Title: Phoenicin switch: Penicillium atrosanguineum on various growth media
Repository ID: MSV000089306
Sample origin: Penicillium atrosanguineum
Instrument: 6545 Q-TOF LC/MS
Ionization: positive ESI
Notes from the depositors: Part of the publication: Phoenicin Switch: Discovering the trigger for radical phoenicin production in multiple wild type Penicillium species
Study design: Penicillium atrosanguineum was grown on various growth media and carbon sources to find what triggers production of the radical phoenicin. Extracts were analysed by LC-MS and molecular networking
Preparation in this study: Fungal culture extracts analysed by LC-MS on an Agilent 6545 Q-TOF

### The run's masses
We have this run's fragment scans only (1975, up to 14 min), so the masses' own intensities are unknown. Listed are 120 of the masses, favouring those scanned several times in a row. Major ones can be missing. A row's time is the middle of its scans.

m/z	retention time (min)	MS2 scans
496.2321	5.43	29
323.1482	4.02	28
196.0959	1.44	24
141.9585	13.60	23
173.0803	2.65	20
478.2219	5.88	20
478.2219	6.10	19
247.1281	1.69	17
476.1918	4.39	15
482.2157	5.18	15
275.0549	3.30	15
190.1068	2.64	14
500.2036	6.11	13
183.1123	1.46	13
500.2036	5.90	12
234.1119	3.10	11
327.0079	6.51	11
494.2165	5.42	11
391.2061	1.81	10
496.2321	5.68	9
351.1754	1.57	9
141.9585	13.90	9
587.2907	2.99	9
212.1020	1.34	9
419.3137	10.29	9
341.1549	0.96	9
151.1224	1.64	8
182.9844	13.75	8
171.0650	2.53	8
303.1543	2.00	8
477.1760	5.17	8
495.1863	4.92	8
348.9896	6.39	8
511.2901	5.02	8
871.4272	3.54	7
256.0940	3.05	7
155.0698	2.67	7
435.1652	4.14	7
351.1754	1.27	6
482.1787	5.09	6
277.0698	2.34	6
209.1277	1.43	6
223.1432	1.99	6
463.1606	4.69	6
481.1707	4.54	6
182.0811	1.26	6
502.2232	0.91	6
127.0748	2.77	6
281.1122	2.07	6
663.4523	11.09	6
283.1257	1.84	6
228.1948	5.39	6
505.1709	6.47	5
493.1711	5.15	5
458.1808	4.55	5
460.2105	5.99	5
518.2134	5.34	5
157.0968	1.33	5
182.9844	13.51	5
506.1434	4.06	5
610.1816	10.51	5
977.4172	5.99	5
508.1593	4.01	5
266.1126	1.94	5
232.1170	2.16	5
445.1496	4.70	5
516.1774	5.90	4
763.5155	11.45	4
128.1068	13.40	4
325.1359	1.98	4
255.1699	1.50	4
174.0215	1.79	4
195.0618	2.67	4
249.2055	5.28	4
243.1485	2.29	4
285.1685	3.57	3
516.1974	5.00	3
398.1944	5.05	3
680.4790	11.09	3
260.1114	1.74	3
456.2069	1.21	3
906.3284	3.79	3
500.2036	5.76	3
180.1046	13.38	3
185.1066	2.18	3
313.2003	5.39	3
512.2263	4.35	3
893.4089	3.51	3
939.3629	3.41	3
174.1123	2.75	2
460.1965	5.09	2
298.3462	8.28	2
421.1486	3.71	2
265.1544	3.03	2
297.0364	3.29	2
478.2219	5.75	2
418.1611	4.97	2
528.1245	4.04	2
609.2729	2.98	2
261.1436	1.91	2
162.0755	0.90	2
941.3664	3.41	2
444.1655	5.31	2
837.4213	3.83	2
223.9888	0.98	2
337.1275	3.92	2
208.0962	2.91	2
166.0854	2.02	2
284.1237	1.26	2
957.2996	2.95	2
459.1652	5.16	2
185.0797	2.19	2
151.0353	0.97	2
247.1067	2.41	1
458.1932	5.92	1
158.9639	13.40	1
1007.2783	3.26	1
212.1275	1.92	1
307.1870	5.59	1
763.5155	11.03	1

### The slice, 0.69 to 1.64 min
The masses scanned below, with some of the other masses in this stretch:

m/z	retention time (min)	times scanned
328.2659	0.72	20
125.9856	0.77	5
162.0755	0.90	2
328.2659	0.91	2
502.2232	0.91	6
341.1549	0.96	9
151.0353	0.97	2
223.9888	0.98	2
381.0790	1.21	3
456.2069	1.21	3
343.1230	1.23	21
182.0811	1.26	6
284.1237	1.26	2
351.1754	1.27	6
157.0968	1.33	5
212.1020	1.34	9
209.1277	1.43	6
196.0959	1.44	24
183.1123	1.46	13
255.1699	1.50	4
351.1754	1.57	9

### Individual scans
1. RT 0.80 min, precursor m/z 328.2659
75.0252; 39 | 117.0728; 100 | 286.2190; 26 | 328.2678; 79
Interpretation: Neutral losses: C3H6 to 286.2190. Ranked ion formulas (unconfirmed): C19H38NOS+, score 0.23. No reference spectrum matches.

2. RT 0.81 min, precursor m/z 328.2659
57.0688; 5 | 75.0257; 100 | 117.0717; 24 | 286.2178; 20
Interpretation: Low-mass fragments fit 57.0688 C4H9+. Ranked ion formulas (unconfirmed): C19H38NOS+, score 0.18. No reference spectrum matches.

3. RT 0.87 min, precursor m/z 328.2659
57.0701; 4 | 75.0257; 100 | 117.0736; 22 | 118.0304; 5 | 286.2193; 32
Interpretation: Neutral losses: C3H6 to 286.2193. Ranked ion formulas (unconfirmed): C19H38NOS+, score 0.31. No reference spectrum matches.

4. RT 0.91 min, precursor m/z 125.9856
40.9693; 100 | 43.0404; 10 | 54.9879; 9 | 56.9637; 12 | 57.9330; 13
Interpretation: Reads as inorganic or metal-containing ion.

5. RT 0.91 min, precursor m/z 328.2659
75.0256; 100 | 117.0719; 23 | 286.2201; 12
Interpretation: Neutral losses: C3H6 to 286.2201. Ranked ion formulas (unconfirmed): C19H38NOS+, score 0.18. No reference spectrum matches.

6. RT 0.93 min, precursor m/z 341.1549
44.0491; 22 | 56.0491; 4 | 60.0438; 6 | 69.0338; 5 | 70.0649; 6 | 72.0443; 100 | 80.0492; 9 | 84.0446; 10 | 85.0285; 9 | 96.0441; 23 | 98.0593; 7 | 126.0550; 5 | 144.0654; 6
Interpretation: Likely Glycan Chitobiose, NC1C(OC2C(CO)OC(O)C(N)C2O)OC(CO)C(O)C1O (C12H24N2O9, [M+H]+).
Ranked candidates for C12H24N2O9 [M+H]+:
- Glycan Chitobiose, NC1C(OC2C(CO)OC(O)C(N)C2O)OC(CO)C(O)C1O 0.73
- none of these 0.27
Assigned peaks:
- 144.0654 = C6H10NO3+
- 126.0550 = C6H8NO2+
- 98.0593 = C5H8NO+
- 96.0441 = C5H6NO+
- 85.0285 = C4H5O2+
- 84.0446 = C4H6NO+
- 80.0492 = C5H6N+
- 72.0443 = C3H6NO+
- 70.0649 = C4H8N+
- 69.0338 = C4H5O+
- 60.0438 = C2H6NO+
- 56.0491 = C3H6N+
- 44.0491 = C2H6N+

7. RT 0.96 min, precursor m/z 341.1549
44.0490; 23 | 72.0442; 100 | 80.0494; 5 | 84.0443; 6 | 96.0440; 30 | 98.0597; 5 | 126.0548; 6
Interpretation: Likely Glycan Chitobiose, NC1C(OC2C(CO)OC(O)C(N)C2O)OC(CO)C(O)C1O (C12H24N2O9, [M+H]+).
Ranked candidates for C12H24N2O9 [M+H]+:
- Glycan Chitobiose, NC1C(OC2C(CO)OC(O)C(N)C2O)OC(CO)C(O)C1O 0.74
- none of these 0.26
Assigned peaks:
- 126.0548 = C6H8NO2+
- 98.0597 = C5H8NO+
- 96.0440 = C5H6NO+
- 84.0443 = C4H6NO+
- 80.0494 = C5H6N+
- 72.0442 = C3H6NO+
- 44.0490 = C2H6N+

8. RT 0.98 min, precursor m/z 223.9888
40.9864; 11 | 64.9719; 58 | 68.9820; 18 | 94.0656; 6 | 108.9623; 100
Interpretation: Reads as inorganic or metal-containing ion.

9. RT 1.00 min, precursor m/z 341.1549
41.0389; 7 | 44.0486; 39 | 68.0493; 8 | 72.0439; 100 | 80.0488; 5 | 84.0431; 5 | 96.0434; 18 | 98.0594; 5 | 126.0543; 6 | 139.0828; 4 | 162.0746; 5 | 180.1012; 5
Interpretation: Likely Glycan Chitobiose, NC1C(OC2C(CO)OC(O)C(N)C2O)OC(CO)C(O)C1O (C12H24N2O9, [M+H]+).
Ranked candidates for C12H24N2O9 [M+H]+:
- Glycan Chitobiose, NC1C(OC2C(CO)OC(O)C(N)C2O)OC(CO)C(O)C1O 0.72
- none of these 0.28
Assigned peaks:
- 180.1012 = C10H14NO2+
- 126.0543 = C6H8NO2+
- 98.0594 = C5H8NO+
- 96.0434 = C5H6NO+
- 80.0488 = C5H6N+
- 72.0439 = C3H6NO+
- 68.0493 = C4H6N+
- 44.0486 = C2H6N+
- 41.0389 = C3H5+

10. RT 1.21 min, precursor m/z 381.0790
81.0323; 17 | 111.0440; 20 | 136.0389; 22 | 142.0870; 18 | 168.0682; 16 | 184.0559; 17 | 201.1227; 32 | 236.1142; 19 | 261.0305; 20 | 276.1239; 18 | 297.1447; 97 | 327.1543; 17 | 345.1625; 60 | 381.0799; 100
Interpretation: Tentative composition C12H22KO11+. Another ion of the same compound would help confirm this. Some main peaks are unassigned, so the spectrum may be mixed.

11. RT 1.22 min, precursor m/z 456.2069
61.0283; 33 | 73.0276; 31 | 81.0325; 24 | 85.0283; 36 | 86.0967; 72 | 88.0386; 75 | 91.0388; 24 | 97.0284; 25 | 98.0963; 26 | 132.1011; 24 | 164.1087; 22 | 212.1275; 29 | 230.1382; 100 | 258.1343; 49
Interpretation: Ion C18H34NO12+, likely [M+H]+ of C18H33NO12; structure open.
Ranked candidates for C18H33NO12 [M+H]+:
- CC(C)CC(NCC1(O)OC(CO)C(OC2OC(CO)C(O)C(O)C2O)C1O)C(=O)O 0.06
- CC(C)CC(NCC1(O)OCC(O)C(OC2OC(CO)C(O)C(O)C2O)C1O)C(=O)O 0.05
- none of these 0.89
Assigned peaks:
- 258.1343 = C12H20NO5+
- 230.1382 = C11H20NO4+
- 212.1275 = C11H18NO3+
- 132.1011 = C6H14NO2+
- 98.0963 = C6H12N+
- 97.0284 = C5H5O2+
- 91.0388 = C3H7O3+
- 88.0386 = C3H6NO2+
- 86.0967 = C5H12N+
- 85.0283 = C4H5O2+
- 81.0325 = C5H5O+
- 73.0276 = C3H5O2+
- 61.0283 = C2H5O2+

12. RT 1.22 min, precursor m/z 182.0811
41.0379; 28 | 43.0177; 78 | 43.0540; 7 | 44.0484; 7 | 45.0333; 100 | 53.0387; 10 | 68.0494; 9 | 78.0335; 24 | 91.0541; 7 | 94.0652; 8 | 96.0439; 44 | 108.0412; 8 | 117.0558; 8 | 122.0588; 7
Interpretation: Tentative composition C9H12NO3+.
Ranked candidates for C9H12NO3 [M]+:
- O=C(O)CCC[n+]1cccc(O)c1 (in silico) 0.18
- none of these 0.82
Assigned peaks:
- 122.0588 = C7H8NO+
- 96.0439 = C5H6NO+
- 94.0652 = C6H8N+
- 91.0541 = C7H7+
- 78.0335 = C5H4N+
- 68.0494 = C4H6N+
- 53.0387 = C4H5+
- 45.0333 = C2H5O+
- 43.0540 = C3H7+
- 43.0177 = C2H3O+
- 41.0379 = C3H5+

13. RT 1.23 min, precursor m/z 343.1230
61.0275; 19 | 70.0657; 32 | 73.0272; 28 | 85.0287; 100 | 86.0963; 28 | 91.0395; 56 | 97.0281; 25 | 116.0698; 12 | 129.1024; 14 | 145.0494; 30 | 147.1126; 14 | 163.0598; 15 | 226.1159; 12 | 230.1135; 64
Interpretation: Neutral losses: C6H12O6 to 163.0598. Low-mass fragments fit 147.1126 C6H15N2O2+, 129.1024 C6H13N2O+, 116.0698 C5H10NO2+, 91.0395 C3H7O3+, 86.0963 C5H12N+, 85.0287 C4H5O2+, 70.0657 C4H8N+, 61.0275 C2H5O2+. Formula: undetermined. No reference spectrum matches.

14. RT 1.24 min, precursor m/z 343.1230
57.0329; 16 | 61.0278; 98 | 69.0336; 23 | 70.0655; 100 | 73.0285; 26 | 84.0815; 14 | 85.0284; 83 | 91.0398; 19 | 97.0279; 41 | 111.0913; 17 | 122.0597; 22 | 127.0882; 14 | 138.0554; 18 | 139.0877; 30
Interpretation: Low-mass fragments fit 138.0554 C7H8NO2+, 111.0913 C6H11N2+, 91.0398 C3H7O3+, 85.0284 C4H5O2+, 84.0815 C5H10N+, 73.0285 C3H5O2+, 70.0655 C4H8N+, 69.0336 C4H5O+, 61.0278 C2H5O2+, 57.0329 C3H5O+. Ranked ion formulas (unconfirmed): C15H24N2O3PS+, score 0.15. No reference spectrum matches.

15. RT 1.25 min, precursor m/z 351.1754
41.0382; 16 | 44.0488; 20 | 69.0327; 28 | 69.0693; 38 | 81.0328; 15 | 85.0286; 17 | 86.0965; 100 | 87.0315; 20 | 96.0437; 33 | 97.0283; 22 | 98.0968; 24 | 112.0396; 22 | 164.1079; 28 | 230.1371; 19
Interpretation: Ion C14H27N2O8+, likely [M+H]+ of C14H26N2O8; structure open. Class: Carboxylic acids and derivatives. A better scan would help confirm this.
Ranked candidates for C14H26N2O8 [M+H]+:
- CC(C)CC(NCC(=O)C(O)C(O)C(O)CO)C(=O)NCC(=O)O (in silico) 0.09
- CC(C)CC(NC(C=O)C(O)C(O)C(O)CO)C(=O)NCC(=O)O (in silico) 0.03
- none of these 0.88
Assigned peaks:
- 230.1371 = C11H20NO4+
- 112.0396 = C5H6NO2+
- 98.0968 = C6H12N+
- 97.0283 = C5H5O2+
- 96.0437 = C5H6NO+
- 86.0965 = C5H12N+
- 85.0286 = C4H5O2+
- 81.0328 = C5H5O+
- 69.0693 = C5H9+
- 69.0327 = C4H5O+
- 44.0488 = C2H6N+
- 41.0382 = C3H5+

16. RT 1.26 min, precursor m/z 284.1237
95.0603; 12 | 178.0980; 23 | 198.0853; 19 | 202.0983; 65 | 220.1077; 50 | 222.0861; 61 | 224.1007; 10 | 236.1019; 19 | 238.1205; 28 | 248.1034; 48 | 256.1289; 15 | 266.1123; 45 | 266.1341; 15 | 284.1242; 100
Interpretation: Ion C12H18N3O5+, likely [M+H]+ of C12H17N3O5; structure open.
Assigned peaks:
- 284.1242 = C12H18N3O5+ precursor
- 266.1123 = C12H16N3O4+
- 256.1289 = C11H18N3O4+
- 248.1034 = C12H14N3O3+
- 236.1019 = C11H14N3O3+
- 222.0861 = C10H12N3O3+
- 220.1077 = C11H14N3O2+
- 202.0983 = C11H12N3O+
- 178.0980 = C9H12N3O+
- 95.0603 = C5H7N2+

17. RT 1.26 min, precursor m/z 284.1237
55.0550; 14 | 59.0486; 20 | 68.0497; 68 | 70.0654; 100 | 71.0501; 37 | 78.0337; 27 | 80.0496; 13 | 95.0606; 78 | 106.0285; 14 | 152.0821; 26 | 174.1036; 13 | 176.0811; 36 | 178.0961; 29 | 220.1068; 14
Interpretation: Tentative composition C12H18N3O5+.
Assigned peaks:
- 220.1068 = C11H14N3O2+
- 178.0961 = C9H12N3O+
- 176.0811 = C9H10N3O+
- 152.0821 = C7H10N3O+
- 106.0285 = C6H4NO+
- 95.0606 = C5H7N2+
- 80.0496 = C5H6N+
- 78.0337 = C5H4N+
- 70.0654 = C4H8N+
- 68.0497 = C4H6N+
- 59.0486 = C3H7O+
- 55.0550 = C4H7+

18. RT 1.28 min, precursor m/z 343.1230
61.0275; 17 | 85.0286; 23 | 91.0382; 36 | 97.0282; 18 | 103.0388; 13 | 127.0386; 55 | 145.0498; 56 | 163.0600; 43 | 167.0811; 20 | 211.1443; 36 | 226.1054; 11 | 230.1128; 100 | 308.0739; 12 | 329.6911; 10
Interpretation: Ion C12H23O11+, likely [M+H]+ of C12H22O11; structure open. Class: Organooxygen compounds.
Assigned peaks:
- 163.0600 = C6H11O5+
- 145.0498 = C6H9O4+
- 127.0386 = C6H7O3+
- 103.0388 = C4H7O3+
- 97.0282 = C5H5O2+
- 91.0382 = C3H7O3+
- 85.0286 = C4H5O2+
- 61.0275 = C2H5O2+

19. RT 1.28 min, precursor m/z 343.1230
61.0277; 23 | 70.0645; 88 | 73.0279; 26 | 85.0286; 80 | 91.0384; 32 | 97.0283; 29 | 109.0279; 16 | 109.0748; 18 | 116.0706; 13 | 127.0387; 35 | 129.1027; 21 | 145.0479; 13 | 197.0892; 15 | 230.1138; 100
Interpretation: Low-mass fragments fit 129.1027 C6H13N2O+, 116.0706 C5H10NO2+, 91.0384 C3H7O3+, 85.0286 C4H5O2+, 73.0279 C3H5O2+, 70.0645 C4H8N+, 61.0277 C2H5O2+. Formula: undetermined. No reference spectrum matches.

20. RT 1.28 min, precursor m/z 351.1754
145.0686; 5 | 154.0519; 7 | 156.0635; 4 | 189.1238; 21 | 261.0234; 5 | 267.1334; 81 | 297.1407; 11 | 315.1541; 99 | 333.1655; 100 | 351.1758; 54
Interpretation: Ion C14H27N2O8+, likely [M+H]+ of C14H26N2O8; structure open.
Ranked candidates for C14H26N2O8 [M+H]+:
- CC(C)CC(NC(=O)CNCC(=O)C(O)C(O)C(O)CO)C(=O)O (in silico) 0.09
- CC(C)CC(NC(=O)CNC(C=O)C(O)C(O)C(O)CO)C(=O)O (in silico) 0.08
- none of these 0.83
Assigned peaks:
- 351.1758 = C14H27N2O8+ precursor
- 333.1655 = C14H25N2O7+
- 315.1541 = C14H23N2O6+
- 267.1334 = C13H19N2O4+
- 189.1238 = C8H17N2O3+

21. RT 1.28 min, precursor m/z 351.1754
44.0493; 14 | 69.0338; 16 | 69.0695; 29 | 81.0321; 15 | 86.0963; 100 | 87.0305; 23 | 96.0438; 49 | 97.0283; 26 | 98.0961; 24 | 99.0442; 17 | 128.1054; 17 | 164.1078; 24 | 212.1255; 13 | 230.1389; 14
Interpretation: Ion C14H27N2O8+, likely [M+H]+ of C14H26N2O8; structure open. Class: Carboxylic acids and derivatives. A better scan would help confirm this.
Assigned peaks:
- 230.1389 = C11H20NO4+
- 164.1078 = C10H14NO+
- 99.0442 = C5H7O2+
- 98.0961 = C6H12N+
- 97.0283 = C5H5O2+
- 96.0438 = C5H6NO+
- 86.0963 = C5H12N+
- 69.0695 = C5H9+
- 69.0338 = C4H5O+
- 44.0493 = C2H6N+

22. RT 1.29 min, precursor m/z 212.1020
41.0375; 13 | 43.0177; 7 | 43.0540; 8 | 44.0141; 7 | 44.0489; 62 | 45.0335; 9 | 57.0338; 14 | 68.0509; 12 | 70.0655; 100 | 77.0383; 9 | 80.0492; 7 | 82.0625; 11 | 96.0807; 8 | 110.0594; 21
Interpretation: Tentative composition C9H14N3O3+.
Assigned peaks:
- 110.0594 = C6H8NO+
- 96.0807 = C6H10N+
- 80.0492 = C5H6N+
- 77.0383 = C6H5+
- 70.0655 = C4H8N+
- 57.0338 = C3H5O+
- 45.0335 = C2H5O+
- 44.0489 = C2H6N+
- 43.0540 = C3H7+
- 43.0177 = C2H3O+
- 41.0375 = C3H5+

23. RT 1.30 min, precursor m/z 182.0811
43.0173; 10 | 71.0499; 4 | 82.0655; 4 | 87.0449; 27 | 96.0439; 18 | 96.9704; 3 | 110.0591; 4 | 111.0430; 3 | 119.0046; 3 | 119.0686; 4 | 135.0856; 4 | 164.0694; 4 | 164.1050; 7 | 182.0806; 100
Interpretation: Ion C9H12NO3+, likely [M+H]+ of C9H11NO3; structure open.
Assigned peaks:
- 182.0806 = C9H12NO3+ precursor
- 164.0694 = C9H10NO2+
- 111.0430 = C6H7O2+
- 110.0591 = C6H8NO+
- 96.0439 = C5H6NO+
- 87.0449 = C4H7O2+
- 82.0655 = C5H8N+
- 71.0499 = C4H7O+
- 43.0173 = C2H3O+

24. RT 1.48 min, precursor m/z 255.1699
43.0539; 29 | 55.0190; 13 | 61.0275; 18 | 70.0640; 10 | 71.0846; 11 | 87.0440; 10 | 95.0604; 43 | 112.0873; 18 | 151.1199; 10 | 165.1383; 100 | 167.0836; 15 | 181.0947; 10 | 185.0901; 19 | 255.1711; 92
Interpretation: Ion formula C13H23N2O3+; adduct and structure open. A better scan would help confirm this.
Assigned peaks:
- 255.1711 = C13H23N2O3+ precursor
- 165.1383 = C10H17N2+
- 95.0604 = C5H7N2+
- 87.0440 = C4H7O2+
- 71.0846 = C5H11+
- 61.0275 = C2H5O2+
- 43.0539 = C3H7+

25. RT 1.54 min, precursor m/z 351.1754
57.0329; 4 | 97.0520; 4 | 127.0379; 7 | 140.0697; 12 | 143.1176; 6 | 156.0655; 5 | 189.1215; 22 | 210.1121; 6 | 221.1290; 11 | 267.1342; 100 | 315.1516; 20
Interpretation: Ion C14H27N2O8+, likely [M+H]+ of C14H26N2O8; structure open. Class: Carboxylic acids and derivatives.
Assigned peaks:
- 267.1342 = C13H19N2O4+
- 221.1290 = C12H17N2O2+
- 210.1121 = C11H16NO3+
- 156.0655 = C7H10NO3+
- 143.1176 = C7H15N2O+
- 140.0697 = C7H10NO2+
- 127.0379 = C6H7O3+
- 57.0329 = C3H5O+

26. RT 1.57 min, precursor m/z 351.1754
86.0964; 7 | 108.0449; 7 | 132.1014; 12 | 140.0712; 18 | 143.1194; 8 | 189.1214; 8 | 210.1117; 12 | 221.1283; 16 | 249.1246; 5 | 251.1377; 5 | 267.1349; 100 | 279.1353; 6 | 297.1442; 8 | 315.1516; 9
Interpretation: Ion C14H27N2O8+, likely [M+H]+ of C14H26N2O8; structure open. Class: Carboxylic acids and derivatives.
Assigned peaks:
- 297.1442 = C14H21N2O5+
- 279.1353 = C14H19N2O4+
- 267.1349 = C13H19N2O4+
- 251.1377 = C13H19N2O3+
- 221.1283 = C12H17N2O2+
- 210.1117 = C11H16NO3+
- 140.0712 = C7H10NO2+
- 132.1014 = C6H14NO2+
- 108.0449 = C6H6NO+
- 86.0964 = C5H12N+

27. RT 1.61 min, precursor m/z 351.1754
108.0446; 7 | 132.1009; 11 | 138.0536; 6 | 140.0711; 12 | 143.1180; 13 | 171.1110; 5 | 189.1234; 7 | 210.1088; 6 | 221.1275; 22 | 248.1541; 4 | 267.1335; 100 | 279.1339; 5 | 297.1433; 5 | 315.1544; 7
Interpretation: Ion C14H27N2O8+, likely [M+H]+ of C14H26N2O8; structure open. Class: Carboxylic acids and derivatives.
Assigned peaks:
- 315.1544 = C14H23N2O6+
- 297.1433 = C14H21N2O5+
- 279.1339 = C14H19N2O4+
- 267.1335 = C13H19N2O4+
- 221.1275 = C12H17N2O2+
- 189.1234 = C8H17N2O3+
- 143.1180 = C7H15N2O+
- 140.0711 = C7H10NO2+
- 132.1009 = C6H14NO2+
- 108.0446 = C6H6NO+

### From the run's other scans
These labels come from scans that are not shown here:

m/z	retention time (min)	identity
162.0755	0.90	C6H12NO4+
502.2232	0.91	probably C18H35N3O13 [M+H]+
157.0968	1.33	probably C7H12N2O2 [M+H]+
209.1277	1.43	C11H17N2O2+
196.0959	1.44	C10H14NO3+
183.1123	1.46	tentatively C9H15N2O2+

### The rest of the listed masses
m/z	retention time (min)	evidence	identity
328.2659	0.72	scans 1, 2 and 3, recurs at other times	unlabelled (perhaps background, or a peak's tail)
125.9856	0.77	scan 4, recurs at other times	probably an inorganic or metal-containing ion (perhaps background, or a peak's tail)
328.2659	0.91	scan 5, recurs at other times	unlabelled (perhaps background, or a peak's tail)
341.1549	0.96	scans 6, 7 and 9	likely Glycan Chitobiose, C12H24N2O9 [M+H]+
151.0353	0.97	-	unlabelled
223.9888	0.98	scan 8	probably an inorganic or metal-containing ion
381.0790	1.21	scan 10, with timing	probably [M+K]+ of the molecule that gives 343.1230 (C12H22O11)
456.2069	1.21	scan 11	probably C18H33NO12 [M+H]+
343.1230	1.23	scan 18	probably C12H22O11 [M+H]+
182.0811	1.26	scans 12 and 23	probably C9H11NO3 [M+H]+
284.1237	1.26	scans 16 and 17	probably C12H17N3O5 [M+H]+
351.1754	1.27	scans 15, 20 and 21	probably C14H26N2O8 [M+H]+
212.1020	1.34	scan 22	tentatively C9H14N3O3+
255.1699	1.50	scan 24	probably C13H23N2O3+
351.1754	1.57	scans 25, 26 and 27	probably C14H26N2O8 [M+H]+

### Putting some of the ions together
- At 1.23 min, 2 masses probably come from one molecule, C12H22O11: 343.1230 [M+H]+ and 381.0790 [M+K]+.